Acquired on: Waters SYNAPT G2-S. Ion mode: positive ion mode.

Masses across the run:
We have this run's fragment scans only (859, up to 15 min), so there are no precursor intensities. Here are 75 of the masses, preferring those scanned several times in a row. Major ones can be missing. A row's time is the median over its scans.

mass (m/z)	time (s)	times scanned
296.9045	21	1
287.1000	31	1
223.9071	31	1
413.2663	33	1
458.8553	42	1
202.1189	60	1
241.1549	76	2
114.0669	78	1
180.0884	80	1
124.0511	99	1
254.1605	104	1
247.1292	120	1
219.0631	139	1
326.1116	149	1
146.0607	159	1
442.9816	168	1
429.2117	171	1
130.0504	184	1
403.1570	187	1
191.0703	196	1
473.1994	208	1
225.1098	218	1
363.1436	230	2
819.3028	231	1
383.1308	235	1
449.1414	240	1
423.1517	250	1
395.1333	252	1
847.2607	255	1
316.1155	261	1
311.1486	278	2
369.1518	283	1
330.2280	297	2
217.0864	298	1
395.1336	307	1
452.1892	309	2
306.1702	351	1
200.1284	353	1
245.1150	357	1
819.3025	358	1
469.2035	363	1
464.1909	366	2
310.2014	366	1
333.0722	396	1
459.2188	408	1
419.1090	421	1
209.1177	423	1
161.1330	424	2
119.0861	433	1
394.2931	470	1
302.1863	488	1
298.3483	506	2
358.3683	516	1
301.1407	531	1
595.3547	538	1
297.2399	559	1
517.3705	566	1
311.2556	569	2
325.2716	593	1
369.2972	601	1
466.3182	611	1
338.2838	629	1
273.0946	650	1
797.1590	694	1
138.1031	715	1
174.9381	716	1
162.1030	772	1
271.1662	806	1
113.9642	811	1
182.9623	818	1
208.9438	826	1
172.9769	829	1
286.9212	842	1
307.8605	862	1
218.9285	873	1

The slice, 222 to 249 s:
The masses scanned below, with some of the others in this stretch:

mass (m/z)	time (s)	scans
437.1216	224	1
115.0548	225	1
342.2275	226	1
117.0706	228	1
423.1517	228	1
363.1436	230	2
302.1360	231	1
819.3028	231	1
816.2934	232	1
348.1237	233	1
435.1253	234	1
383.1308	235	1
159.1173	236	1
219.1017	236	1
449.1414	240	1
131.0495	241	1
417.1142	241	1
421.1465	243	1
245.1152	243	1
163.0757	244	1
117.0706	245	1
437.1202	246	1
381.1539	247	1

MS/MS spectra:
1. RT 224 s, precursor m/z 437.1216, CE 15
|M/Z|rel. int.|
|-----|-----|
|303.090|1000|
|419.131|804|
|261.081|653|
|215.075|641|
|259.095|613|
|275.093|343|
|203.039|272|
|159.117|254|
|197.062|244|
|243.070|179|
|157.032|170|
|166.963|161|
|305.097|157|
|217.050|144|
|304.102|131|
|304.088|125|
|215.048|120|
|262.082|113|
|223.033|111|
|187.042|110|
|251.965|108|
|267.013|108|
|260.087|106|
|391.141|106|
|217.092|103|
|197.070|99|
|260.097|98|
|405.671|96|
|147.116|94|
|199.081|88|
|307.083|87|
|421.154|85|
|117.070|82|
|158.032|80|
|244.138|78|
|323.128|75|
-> Small ions: 159.117 C12H15+, 117.070 C9H9+. The spectrum may be mixed.

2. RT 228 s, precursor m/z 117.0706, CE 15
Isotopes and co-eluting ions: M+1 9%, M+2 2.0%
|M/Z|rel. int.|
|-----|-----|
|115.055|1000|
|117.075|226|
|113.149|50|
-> Ion formula probably C9H9+. This scan alone may not settle the call.

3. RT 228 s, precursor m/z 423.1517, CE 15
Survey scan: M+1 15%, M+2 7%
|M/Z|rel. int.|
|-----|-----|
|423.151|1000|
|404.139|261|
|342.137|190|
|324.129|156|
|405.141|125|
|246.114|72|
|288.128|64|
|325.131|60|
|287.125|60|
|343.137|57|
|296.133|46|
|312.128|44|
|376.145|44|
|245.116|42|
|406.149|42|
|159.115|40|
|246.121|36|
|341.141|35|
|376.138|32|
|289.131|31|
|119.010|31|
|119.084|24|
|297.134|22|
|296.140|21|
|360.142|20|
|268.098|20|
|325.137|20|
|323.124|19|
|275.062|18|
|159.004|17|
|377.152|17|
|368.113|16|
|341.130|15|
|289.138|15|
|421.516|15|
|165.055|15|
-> Formula candidates: C23H23N2O6+, score 0.08.

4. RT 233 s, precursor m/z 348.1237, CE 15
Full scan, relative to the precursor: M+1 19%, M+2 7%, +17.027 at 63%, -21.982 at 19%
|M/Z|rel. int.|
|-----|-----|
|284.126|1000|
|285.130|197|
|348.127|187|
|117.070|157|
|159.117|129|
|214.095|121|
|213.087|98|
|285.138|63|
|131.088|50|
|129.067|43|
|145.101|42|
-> Small ions: 159.117 C12H15+, 117.070 C9H9+.

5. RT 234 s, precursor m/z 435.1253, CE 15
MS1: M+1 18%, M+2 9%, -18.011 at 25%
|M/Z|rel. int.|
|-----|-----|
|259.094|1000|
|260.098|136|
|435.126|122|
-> C19H24NaO10+; most likely C19H24O10 as [M+Na]+. No structure assigned. This scan alone may not settle the call.
Peak assignments:
435.126 = precursor
259.094 = C13H16NaO4+

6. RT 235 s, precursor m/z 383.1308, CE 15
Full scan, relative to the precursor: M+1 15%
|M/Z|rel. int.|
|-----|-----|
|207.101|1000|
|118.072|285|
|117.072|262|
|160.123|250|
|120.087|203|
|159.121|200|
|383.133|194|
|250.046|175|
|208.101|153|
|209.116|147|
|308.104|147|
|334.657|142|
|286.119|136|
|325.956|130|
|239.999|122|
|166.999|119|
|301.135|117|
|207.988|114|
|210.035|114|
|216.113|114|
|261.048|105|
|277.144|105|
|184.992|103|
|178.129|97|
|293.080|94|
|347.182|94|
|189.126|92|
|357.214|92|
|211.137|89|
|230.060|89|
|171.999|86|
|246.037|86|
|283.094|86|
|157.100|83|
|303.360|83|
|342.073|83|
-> C16H24NaO9+; most likely C16H24O9 as [M+Na]+. No structure assigned. This scan alone may not settle the call.
Peak assignments:
383.133 = precursor
277.144 = C14H22NaO4+
157.100 = C12H13+

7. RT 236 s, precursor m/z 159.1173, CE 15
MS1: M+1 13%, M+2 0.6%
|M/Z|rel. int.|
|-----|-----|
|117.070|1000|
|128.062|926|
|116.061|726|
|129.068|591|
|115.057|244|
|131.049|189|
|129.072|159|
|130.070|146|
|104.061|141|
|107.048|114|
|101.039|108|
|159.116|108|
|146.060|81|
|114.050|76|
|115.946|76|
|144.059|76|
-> Ion formula probably C12H15+.

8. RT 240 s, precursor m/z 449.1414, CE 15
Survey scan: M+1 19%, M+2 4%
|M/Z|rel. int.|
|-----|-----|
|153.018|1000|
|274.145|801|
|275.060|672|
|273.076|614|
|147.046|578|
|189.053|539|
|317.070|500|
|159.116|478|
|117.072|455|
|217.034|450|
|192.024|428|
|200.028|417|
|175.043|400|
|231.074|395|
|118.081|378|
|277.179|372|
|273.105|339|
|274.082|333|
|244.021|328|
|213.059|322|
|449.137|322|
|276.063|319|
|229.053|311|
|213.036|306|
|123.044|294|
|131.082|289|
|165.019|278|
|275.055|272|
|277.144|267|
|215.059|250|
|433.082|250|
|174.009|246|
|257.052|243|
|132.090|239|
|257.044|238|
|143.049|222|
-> C20H26NaO10+; most likely C20H26O10 as [M+Na]+. No structure assigned. This scan alone may not settle the call.
Peak assignments:
449.137 = precursor
277.144 = C16H21O4+
257.052 = C7H13O10+
257.044 = C12H10NaO5+
213.036 = C7H10NaO6+
189.053 = C9H10NaO3+
165.019 = C8H5O4+
159.116 = C12H15+
153.018 = C7H5O4+
143.049 = C10H7O+
123.044 = C7H7O2+

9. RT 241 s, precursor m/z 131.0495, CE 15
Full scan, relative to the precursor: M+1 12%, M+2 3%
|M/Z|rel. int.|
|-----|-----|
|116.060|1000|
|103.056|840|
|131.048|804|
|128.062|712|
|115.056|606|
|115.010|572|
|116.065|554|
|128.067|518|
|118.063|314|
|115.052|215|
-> Ion formula C9H7O+; adduct and structure open. This scan alone may not settle the call. Much of the strong signal is not assigned to this ion.

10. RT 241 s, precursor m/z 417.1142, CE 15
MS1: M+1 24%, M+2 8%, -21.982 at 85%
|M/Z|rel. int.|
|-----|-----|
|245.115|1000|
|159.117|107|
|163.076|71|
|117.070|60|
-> Ion formula probably C19H22NaO9+. Another ion of the same compound would help confirm this.
Peak assignments:
163.076 = C10H11O2+
159.117 = C12H15+
117.070 = C9H9+

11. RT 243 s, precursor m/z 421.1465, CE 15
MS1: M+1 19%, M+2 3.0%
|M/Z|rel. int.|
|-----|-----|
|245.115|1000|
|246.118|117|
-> C19H26NaO9+; most likely C19H26O9 as [M+Na]+. No structure assigned.
Peak assignments:
245.115 = C13H18NaO3+

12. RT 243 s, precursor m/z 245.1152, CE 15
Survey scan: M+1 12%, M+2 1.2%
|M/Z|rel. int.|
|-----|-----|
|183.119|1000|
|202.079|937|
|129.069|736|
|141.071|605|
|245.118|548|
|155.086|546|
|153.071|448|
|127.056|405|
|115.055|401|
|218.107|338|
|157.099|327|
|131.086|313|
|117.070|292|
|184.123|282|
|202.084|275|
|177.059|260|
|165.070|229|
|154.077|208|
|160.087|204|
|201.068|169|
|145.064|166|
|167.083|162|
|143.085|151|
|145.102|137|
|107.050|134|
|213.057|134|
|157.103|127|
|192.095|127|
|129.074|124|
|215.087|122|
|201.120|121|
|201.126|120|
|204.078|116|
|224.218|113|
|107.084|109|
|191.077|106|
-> Mass differences fit CO2 to 201.126. Small ions: 145.102 C11H13+, 131.086 C10H11+.

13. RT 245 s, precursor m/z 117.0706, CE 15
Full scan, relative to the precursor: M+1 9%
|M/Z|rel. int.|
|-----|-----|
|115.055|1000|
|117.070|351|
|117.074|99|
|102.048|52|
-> Ion formula probably C9H9+.

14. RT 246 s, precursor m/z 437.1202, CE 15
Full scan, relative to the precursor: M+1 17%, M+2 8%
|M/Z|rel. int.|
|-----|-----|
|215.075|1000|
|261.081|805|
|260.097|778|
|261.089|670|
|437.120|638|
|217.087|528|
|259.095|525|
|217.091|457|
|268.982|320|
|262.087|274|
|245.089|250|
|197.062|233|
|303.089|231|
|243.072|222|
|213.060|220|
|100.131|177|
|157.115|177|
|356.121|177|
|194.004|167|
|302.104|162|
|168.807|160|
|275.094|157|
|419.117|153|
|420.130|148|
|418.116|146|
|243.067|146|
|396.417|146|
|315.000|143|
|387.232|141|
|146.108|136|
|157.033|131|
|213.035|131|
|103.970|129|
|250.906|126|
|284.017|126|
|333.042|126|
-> Ion formula C19H26KO9+; adduct and structure open. Another ion of the same compound would help confirm this.

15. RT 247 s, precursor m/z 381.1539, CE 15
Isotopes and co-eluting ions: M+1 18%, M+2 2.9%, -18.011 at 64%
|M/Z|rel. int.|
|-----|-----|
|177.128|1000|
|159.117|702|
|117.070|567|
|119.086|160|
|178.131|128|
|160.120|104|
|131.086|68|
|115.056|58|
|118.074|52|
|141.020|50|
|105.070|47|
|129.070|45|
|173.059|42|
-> Ion formula probably C19H25O8+. Another ion of the same compound would help confirm this.
Peak assignments:
177.128 = C12H17O+
173.059 = C11H9O2+
159.117 = C12H15+
141.020 = C6H5O4+
131.086 = C10H11+
129.070 = C10H9+
119.086 = C9H11+
117.070 = C9H9+
115.056 = C9H7+
105.070 = C8H9+

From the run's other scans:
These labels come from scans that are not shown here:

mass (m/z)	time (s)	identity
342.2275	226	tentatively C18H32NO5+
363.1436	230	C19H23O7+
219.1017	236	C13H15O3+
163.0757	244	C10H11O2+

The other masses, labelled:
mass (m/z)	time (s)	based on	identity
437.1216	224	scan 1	unassigned
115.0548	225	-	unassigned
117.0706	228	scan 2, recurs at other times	tentatively C9H9+ (perhaps background, or a peak's tail)
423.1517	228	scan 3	unassigned
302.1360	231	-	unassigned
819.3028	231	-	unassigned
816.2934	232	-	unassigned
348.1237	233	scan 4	unassigned
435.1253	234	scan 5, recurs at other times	probably C19H24O10 [M+Na]+ (perhaps background, or a peak's tail)
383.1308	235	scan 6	probably C16H24O9 [M+Na]+
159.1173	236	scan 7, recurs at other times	tentatively C12H15+ (perhaps background, or a peak's tail)
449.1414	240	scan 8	probably C20H26O10 [M+Na]+
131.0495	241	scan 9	probably C9H7O+ (the spectrum may be mixed)
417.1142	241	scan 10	tentatively C19H22NaO9+
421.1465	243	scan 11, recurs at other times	probably C19H26O9 [M+Na]+ (perhaps background, or a peak's tail)
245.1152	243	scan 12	unassigned
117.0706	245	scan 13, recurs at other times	tentatively C9H9+ (perhaps background, or a peak's tail)
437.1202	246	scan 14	probably C19H26KO9+
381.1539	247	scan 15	tentatively C19H25O8+